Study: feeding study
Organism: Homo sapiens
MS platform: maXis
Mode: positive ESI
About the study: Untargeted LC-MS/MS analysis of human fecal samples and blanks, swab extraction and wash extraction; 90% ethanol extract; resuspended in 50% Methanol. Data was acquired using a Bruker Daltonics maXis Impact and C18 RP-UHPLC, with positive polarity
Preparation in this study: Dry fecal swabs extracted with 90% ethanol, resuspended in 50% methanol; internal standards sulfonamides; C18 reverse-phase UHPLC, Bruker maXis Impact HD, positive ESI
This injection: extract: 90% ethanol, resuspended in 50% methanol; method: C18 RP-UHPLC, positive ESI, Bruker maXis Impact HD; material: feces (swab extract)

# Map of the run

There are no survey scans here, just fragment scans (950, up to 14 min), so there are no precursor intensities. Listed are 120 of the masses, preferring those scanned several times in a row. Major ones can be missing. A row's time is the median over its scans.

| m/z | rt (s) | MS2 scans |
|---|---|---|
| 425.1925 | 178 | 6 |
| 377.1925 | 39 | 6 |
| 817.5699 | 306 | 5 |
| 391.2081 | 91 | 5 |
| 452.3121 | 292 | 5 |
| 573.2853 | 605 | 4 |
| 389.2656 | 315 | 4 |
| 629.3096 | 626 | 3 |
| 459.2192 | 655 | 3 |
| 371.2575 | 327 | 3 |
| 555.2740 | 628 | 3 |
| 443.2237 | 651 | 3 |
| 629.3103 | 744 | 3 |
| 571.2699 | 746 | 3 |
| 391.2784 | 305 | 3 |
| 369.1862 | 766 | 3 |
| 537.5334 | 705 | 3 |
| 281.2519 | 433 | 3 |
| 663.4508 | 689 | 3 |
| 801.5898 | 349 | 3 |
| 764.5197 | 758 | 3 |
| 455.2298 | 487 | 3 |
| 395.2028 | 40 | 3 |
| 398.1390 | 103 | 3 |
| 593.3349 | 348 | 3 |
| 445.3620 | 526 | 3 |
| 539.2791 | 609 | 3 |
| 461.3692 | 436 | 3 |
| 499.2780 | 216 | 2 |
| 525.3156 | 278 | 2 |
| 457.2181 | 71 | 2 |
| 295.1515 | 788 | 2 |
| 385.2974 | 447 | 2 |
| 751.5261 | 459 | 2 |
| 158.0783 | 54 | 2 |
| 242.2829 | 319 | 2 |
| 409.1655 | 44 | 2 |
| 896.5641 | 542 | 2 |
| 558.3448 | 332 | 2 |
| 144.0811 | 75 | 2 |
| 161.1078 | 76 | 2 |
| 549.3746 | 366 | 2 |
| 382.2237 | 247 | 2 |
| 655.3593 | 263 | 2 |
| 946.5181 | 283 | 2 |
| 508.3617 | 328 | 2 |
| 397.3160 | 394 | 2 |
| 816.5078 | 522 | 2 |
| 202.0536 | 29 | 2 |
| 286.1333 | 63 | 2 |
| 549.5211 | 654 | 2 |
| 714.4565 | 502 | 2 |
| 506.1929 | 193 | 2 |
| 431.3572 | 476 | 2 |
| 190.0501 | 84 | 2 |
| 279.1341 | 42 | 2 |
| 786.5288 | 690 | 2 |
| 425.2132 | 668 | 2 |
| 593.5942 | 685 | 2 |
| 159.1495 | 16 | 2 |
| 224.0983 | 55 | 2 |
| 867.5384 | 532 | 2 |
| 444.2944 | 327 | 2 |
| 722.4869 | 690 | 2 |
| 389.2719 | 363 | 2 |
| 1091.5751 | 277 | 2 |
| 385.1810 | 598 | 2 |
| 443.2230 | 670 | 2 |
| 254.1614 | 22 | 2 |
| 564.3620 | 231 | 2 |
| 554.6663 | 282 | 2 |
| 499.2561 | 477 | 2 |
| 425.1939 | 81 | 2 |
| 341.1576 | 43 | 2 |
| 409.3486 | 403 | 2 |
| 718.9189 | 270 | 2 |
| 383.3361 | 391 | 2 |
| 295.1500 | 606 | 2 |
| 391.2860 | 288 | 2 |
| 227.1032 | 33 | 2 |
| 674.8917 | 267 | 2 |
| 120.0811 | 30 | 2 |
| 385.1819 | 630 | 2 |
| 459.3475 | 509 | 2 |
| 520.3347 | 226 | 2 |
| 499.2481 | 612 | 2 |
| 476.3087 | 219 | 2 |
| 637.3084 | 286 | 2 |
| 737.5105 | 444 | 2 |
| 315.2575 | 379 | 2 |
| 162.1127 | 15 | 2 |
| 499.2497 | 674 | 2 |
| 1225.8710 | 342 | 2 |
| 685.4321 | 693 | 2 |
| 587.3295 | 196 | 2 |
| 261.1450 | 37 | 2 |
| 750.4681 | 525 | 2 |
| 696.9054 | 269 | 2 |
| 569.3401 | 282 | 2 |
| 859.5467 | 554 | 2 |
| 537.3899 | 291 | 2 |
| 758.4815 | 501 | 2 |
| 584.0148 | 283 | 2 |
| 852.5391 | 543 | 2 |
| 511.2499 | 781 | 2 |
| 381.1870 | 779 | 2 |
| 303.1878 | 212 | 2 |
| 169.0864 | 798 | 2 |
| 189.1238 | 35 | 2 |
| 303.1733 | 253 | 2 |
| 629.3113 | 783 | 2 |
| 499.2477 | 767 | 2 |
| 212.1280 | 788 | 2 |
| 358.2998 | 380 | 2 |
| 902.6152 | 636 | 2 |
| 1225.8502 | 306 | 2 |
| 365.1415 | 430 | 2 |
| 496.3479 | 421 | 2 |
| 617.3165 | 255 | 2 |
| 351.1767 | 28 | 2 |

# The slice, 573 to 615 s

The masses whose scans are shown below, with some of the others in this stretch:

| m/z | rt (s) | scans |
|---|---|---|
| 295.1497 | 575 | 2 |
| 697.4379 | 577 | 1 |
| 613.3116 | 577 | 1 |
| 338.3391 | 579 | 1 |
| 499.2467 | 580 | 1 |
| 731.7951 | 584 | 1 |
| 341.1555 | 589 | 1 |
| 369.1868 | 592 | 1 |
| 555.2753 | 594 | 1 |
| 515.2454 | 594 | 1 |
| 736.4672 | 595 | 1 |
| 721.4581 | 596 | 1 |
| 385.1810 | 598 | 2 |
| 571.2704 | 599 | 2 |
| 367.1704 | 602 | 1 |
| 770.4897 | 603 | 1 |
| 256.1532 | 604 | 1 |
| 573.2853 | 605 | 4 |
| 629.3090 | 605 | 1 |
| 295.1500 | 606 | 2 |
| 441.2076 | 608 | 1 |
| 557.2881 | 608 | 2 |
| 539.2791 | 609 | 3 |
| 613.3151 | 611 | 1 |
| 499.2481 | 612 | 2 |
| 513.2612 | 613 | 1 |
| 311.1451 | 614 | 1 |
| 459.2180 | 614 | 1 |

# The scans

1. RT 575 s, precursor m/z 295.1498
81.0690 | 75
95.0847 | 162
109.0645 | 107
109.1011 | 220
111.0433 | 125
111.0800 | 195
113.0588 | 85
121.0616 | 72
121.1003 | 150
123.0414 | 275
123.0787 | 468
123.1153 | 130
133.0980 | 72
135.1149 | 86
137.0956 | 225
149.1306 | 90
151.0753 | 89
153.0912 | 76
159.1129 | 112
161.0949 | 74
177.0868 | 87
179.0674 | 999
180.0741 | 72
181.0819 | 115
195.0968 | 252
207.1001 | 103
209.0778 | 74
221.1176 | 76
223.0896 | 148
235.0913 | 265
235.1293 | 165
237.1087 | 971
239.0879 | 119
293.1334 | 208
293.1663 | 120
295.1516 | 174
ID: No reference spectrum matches. No confident formula. Precursor loses C4H8 to 239.0879, C2H4O2 to 235.1293.

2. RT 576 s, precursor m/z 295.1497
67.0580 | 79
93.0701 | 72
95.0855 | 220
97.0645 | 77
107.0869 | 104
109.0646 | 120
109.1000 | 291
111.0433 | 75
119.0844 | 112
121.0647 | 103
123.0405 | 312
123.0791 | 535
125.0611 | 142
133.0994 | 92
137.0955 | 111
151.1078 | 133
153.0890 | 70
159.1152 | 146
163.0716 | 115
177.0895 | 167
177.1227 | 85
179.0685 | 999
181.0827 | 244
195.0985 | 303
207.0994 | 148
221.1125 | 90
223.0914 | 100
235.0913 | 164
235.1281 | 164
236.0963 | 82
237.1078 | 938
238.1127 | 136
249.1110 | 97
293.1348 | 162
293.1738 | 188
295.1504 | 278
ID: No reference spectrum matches. No confident formula. Precursor loses C2H4O2 to 235.1281. Fragments with one fitting formula: 125.0611 C7H9O2+, 107.0869 C8H11+, 93.0701 C7H9+.

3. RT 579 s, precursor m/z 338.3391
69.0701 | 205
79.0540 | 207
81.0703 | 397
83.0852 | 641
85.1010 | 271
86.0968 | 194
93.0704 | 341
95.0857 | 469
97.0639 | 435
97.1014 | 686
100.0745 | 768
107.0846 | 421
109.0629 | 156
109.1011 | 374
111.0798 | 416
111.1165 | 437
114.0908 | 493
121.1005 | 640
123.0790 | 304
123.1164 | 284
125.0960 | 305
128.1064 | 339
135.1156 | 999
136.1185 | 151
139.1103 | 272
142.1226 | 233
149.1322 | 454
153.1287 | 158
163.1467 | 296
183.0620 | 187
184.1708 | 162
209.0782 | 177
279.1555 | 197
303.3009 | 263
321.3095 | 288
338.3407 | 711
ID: Ion formula probably C22H44NO+. A better scan would help confirm this. Estimated probability 0.74.
Peak assignments: 69.0701: C5H9+ | 79.0540: C6H7+ | 81.0703: C6H9+ | 83.0852: C6H11+ | 85.1010: C6H13+ | 86.0968: C5H12N+ | 93.0704: C7H9+ | 95.0857: C7H11+ | 97.0639: C6H9O+ | 97.1014: C7H13+ | 107.0846: C8H11+ | 109.1011: C8H13+ | 111.0798: C7H11O+ | 111.1165: C8H15+ | 114.0908: C6H12NO+ | 121.1005: C9H13+ | 123.1164: C9H15+ | 125.0960: C8H13O+ | 128.1064: C7H14NO+ | 142.1226: C8H16NO+ | 149.1322: C11H17+ | 153.1287: C10H17O+ | 184.1708: C11H22NO+ | 338.3407: C22H44NO+ (precursor)

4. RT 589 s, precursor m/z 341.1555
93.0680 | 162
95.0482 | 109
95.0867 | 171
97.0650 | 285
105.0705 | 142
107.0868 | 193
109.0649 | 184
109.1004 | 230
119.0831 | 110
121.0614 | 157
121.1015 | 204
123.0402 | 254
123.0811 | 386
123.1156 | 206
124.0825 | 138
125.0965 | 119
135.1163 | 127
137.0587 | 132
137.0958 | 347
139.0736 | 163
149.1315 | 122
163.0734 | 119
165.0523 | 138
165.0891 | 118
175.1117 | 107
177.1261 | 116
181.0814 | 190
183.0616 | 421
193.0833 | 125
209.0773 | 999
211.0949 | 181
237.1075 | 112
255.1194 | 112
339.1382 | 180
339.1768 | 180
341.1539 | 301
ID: Ion C15H26NaO7+, likely [M+Na]+ of C15H26O7; structure open. A better scan would help confirm this. Estimated probability 0.80.
Peak assignments: 95.0867: C7H11+ | 97.0650: C6H9O+ | 105.0705: C8H9+ | 107.0868: C8H11+ | 109.0649: C7H9O+ | 121.0614: C6H10NaO+ | 121.1015: C9H13+ | 125.0965: C8H13O+ | 137.0958: C9H13O+ | 139.0736: C6H12NaO2+ | 163.0734: C8H12NaO2+ | 165.0523: C7H10NaO3+ | 165.0891: C8H14NaO2+ | 175.1117: C12H15O+ | 177.1261: C10H18NaO+ | 193.0833: C9H14NaO3+ | 209.0773: C9H14NaO4+ | 211.0949: C9H16NaO4+ | 255.1194: C11H20NaO5+ loss of C4H6O2

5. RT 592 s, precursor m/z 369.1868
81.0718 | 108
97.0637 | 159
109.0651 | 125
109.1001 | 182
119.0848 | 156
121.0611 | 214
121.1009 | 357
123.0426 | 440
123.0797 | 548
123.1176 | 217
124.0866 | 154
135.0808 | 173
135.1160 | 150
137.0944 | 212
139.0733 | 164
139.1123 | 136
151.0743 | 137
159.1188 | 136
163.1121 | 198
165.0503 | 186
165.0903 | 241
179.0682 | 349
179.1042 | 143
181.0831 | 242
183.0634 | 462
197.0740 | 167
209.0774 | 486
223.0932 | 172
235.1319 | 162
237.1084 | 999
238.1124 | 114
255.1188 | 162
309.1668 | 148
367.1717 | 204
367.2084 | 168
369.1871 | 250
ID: Ion C17H30NaO7+, likely [M+Na]+ of C17H30O7; structure open. A better scan would help confirm this. Estimated probability 0.81.
Peak assignments: 109.0651: C7H9O+ | 121.1009: C9H13+ | 123.0426: C5H8NaO2+ | 123.1176: C9H15+ | 135.0808: C9H11O+ | 137.0944: C7H14NaO+ | 139.0733: C6H12NaO2+ | 139.1123: C9H15O+ | 151.0743: C7H12NaO2+ | 159.1188: C12H15+ | 163.1121: C11H15O+ | 179.0682: C8H12NaO3+ | 179.1042: C9H16NaO2+ | 181.0831: C8H14NaO3+ | 183.0634: C7H12NaO4+ | 209.0774: C9H14NaO4+ | 223.0932: C10H16NaO4+ | 237.1084: C11H18NaO4+ | 255.1188: C11H20NaO5+ | 309.1668: C15H26NaO5+ loss of C2H4O2 | 369.1871: C17H30NaO7+ (precursor)

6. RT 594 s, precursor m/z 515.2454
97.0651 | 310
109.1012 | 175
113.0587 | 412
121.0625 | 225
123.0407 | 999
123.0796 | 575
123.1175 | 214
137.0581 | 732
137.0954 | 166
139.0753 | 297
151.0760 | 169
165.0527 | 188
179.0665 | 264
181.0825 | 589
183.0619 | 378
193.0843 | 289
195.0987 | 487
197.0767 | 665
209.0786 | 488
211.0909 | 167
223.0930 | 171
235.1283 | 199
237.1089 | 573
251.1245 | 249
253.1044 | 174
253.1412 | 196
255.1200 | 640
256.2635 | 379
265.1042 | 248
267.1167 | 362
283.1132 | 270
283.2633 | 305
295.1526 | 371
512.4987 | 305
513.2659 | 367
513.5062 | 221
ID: Ion formula probably C21H35N6O9+. This spectrum alone may not be enough to confirm it. Estimated probability 0.65.
Peak assignments: 97.0651: C6H9O+ | 109.1012: C8H13+ | 121.0625: C3H9N2O3+ | 123.1175: C9H15+ | 139.0753: C8H11O2+ | 151.0760: C9H11O2+ | 197.0767: C5H13N2O6+

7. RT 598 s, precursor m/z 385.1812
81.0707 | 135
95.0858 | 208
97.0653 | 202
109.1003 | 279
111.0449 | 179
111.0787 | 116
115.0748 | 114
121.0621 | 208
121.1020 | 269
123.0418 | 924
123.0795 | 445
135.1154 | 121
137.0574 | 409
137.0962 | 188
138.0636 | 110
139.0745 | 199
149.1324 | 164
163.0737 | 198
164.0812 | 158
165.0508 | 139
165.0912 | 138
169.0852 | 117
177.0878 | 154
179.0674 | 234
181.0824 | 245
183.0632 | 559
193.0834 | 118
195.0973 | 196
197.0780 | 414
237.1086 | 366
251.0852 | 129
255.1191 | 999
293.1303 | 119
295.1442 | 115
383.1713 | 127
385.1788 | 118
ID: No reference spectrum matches. No confident formula. Fragments with one fitting formula: 121.1020 C9H13+, 95.0858 C7H11+, 81.0707 C6H9+.

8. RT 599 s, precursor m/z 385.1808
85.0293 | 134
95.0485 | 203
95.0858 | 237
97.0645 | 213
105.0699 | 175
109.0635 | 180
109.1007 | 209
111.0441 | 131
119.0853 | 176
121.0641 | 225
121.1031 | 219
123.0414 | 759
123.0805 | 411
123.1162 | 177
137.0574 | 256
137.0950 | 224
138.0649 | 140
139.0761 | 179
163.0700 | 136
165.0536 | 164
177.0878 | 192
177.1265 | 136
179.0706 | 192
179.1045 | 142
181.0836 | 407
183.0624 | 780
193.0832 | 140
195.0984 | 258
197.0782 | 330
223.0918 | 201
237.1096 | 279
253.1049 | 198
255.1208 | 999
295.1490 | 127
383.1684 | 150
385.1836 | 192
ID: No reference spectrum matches. No confident formula. Fragments with one fitting formula: 95.0858 C7H11+, 85.0293 C4H5O2+.

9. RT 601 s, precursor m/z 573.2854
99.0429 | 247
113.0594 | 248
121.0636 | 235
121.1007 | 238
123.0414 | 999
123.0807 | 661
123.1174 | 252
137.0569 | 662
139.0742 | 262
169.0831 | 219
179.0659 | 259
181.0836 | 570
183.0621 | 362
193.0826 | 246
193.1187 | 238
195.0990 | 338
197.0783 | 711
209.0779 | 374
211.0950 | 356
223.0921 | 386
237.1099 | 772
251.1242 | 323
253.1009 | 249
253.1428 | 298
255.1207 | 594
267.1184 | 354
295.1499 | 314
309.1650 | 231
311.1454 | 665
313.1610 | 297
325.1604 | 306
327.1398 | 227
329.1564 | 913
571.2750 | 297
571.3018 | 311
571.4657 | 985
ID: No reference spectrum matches. No confident formula. Fragments with one fitting formula: 123.1174 C9H15+.

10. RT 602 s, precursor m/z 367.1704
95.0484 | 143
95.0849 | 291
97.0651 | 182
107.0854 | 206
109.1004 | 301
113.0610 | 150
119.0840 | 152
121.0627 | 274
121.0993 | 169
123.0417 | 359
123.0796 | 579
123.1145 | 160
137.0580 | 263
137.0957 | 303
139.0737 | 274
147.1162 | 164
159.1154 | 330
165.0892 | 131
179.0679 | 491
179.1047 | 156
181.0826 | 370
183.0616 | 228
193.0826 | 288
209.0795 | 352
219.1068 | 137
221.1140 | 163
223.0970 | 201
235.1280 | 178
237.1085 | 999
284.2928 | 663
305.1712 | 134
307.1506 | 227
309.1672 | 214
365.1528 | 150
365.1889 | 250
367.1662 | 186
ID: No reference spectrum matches. No confident formula. Precursor loses C2H4O2 to 307.1506, C5H8O4 to 235.1280, C6H10O4 to 221.1140.

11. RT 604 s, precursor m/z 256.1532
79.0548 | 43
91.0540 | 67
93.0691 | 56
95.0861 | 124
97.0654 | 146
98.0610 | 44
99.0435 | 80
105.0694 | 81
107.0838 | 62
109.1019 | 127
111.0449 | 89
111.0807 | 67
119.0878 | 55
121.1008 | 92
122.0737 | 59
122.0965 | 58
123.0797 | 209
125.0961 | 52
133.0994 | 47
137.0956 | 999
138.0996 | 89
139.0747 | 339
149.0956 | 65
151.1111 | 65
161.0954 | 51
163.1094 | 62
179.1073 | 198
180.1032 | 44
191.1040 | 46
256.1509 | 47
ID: The ion is C13H22NO4+. Estimated probability 0.97.
Peak assignments: 79.0548: C6H7+ | 91.0540: C7H7+ | 93.0691: C7H9+ | 95.0861: C7H11+ | 97.0654: C6H9O+ | 98.0610: C5H8NO+ | 99.0435: C5H7O2+ | 105.0694: C8H9+ | 109.1019: C8H13+ | 111.0449: C6H7O2+ | 111.0807: C7H11O+ | 121.1008: C9H13+ | 122.0965: C8H12N+ | 125.0961: C8H13O+ | 137.0956: C9H13O+ | 139.0747: C8H11O2+ | 149.0956: C10H13O+ | 151.1111: C10H15O+ | 161.0954: C11H13O+ | 179.1073: C11H15O2+ loss of C2H7NO2 | 180.1032: C10H14NO2+ loss of C3H8O2

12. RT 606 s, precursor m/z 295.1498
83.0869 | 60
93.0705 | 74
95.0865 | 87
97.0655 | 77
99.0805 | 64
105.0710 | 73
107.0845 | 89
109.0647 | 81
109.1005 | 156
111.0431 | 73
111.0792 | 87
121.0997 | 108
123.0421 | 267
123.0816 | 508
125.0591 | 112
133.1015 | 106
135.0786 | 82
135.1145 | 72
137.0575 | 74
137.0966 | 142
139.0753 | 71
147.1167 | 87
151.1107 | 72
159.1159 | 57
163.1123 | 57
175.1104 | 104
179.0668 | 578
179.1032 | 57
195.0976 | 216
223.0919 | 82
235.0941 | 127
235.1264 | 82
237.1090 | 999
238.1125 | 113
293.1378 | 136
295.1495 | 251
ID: Ion formula probably C14H24NaO5+. A better scan would help confirm this. Estimated probability 0.64.
Peak assignments: 83.0869: C6H11+ | 93.0705: C7H9+ | 95.0865: C7H11+ | 97.0655: C6H9O+ | 99.0805: C6H11O+ | 105.0710: C8H9+ | 109.0647: C7H9O+ | 111.0792: C5H12NaO+ | 123.0421: C5H8NaO2+ | 133.1015: C10H13+ | 135.0786: C7H12NaO+ | 137.0966: C9H13O+ | 139.0753: C8H11O2+ | 147.1167: C11H15+ | 151.1107: C8H16NaO+ | 163.1123: C11H15O+ | 175.1104: C10H16NaO+ | 235.0941: C11H16NaO4+ loss of C3H8O | 237.1090: C11H18NaO4+ loss of C3H6O | 295.1495: C14H24NaO5+ (precursor)

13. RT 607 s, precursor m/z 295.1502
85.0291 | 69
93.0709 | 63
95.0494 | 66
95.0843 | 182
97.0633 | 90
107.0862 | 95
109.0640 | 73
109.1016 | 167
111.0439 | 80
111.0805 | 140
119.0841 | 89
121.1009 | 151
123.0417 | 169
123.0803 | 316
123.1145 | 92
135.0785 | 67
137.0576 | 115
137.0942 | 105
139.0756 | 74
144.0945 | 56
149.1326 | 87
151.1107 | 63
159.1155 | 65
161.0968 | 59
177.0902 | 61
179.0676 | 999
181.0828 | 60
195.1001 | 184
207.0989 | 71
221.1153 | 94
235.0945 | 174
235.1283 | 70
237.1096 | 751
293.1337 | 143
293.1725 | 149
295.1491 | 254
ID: Ion formula probably C14H24NaO5+. A better scan would help confirm this. Estimated probability 0.64.
Peak assignments: 85.0291: C4H5O2+ | 93.0709: C7H9+ | 95.0494: C6H7O+ | 97.0633: C4H10NaO+ | 107.0862: C8H11+ | 109.1016: C8H13+ | 111.0439: C6H7O2+ | 111.0805: C7H11O+ | 121.1009: C9H13+ | 123.0417: C5H8NaO2+ | 135.0785: C7H12NaO+ | 137.0942: C7H14NaO+ | 139.0756: C8H11O2+ | 149.1326: C11H17+ | 151.1107: C8H16NaO+ | 161.0968: C11H13O+ | 179.0676: C8H12NaO3+ | 181.0828: C8H14NaO3+ | 195.1001: C9H16NaO3+ | 207.0989: C10H16NaO3+ loss of C4H8O2 | 221.1153: C11H18NaO3+ loss of C3H6O2 | 235.0945: C11H16NaO4+ loss of C3H8O | 237.1096: C11H18NaO4+ loss of C3H6O | 295.1491: C14H24NaO5+ (precursor)

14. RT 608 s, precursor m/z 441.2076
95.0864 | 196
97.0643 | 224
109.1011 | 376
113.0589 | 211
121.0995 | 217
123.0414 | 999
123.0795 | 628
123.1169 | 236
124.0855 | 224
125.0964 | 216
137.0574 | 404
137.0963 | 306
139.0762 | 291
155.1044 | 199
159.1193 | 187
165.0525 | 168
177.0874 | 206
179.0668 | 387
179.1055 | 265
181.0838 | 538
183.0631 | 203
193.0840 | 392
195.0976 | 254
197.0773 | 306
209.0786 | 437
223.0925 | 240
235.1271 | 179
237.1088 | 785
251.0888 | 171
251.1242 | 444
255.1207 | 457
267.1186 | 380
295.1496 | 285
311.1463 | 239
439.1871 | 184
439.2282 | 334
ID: Ion C20H34NaO9+, likely [M+Na]+ of C20H34O9; structure open. A better scan would help confirm this. Estimated probability 0.74.
Peak assignments: 95.0864: C7H11+ | 97.0643: C6H9O+ | 109.1011: C8H13+ | 123.0414: C5H8NaO2+ | 123.1169: C9H15+ | 125.0964: C8H13O+ | 137.0963: C9H13O+ | 139.0762: C8H11O2+ | 155.1044: C7H16NaO2+ | 165.0525: C7H10NaO3+ | 179.0668: C8H12NaO3+ | 179.1055: C9H16NaO2+ | 181.0838: C8H14NaO3+ | 183.0631: C7H12NaO4+ | 193.0840: C9H14NaO3+ | 197.0773: C8H14NaO4+ | 209.0786: C9H14NaO4+ | 237.1088: C11H18NaO4+ | 251.0888: C11H16NaO5+ | 251.1242: C12H20NaO4+ | 255.1207: C11H20NaO5+ | 311.1463: C14H24NaO6+

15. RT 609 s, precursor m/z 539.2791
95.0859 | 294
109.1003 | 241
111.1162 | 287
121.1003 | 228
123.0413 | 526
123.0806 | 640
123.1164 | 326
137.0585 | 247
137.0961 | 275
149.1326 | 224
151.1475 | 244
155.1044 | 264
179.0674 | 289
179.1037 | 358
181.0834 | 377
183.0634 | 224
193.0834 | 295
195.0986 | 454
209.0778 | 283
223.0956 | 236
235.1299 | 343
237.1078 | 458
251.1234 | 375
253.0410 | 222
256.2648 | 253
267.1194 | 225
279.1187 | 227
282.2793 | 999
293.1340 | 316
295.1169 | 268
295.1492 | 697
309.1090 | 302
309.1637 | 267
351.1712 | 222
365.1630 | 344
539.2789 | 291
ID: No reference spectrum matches. Ranked ion formulas (unconfirmed): C27H43N2O7S+ 0.14. Fragments with one fitting formula: 111.1162 C8H15+, 95.0859 C7H11+.

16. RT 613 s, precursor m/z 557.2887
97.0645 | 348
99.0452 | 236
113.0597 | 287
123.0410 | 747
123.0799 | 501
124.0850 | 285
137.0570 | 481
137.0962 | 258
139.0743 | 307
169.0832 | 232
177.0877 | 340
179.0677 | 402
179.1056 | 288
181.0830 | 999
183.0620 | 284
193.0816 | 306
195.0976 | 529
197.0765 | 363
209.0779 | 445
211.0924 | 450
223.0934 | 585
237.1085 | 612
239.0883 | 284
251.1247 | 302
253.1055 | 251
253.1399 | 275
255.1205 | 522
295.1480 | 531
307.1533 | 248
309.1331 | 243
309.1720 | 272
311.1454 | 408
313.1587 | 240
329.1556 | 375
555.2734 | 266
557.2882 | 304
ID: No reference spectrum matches. No confident formula.

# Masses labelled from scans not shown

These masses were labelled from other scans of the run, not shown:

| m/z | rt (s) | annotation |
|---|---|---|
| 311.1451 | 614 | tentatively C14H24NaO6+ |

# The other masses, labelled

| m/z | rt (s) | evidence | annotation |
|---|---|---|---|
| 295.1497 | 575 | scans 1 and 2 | no label |
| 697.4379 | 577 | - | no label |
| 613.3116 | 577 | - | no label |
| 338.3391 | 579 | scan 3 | tentatively C22H44NO+ |
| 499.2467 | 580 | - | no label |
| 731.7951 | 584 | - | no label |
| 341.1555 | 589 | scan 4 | probably C15H26O7 [M+Na]+ |
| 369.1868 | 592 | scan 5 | probably C17H30O7 [M+Na]+ |
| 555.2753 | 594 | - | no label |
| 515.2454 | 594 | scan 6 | tentatively C21H35N6O9+ |
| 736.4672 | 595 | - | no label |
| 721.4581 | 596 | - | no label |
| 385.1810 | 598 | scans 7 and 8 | no label |
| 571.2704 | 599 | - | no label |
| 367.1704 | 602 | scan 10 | no label |
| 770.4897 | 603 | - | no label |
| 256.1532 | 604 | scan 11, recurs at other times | C13H22NO4+ (perhaps background, or a peak's tail) |
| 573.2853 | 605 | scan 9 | no label |
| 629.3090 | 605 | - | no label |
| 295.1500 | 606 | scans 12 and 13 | tentatively C14H24NaO5+ |
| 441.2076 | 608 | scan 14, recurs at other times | probably C20H34O9 [M+Na]+ (perhaps background, or a peak's tail) |
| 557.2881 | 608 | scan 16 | no label |
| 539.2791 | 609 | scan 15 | no label |
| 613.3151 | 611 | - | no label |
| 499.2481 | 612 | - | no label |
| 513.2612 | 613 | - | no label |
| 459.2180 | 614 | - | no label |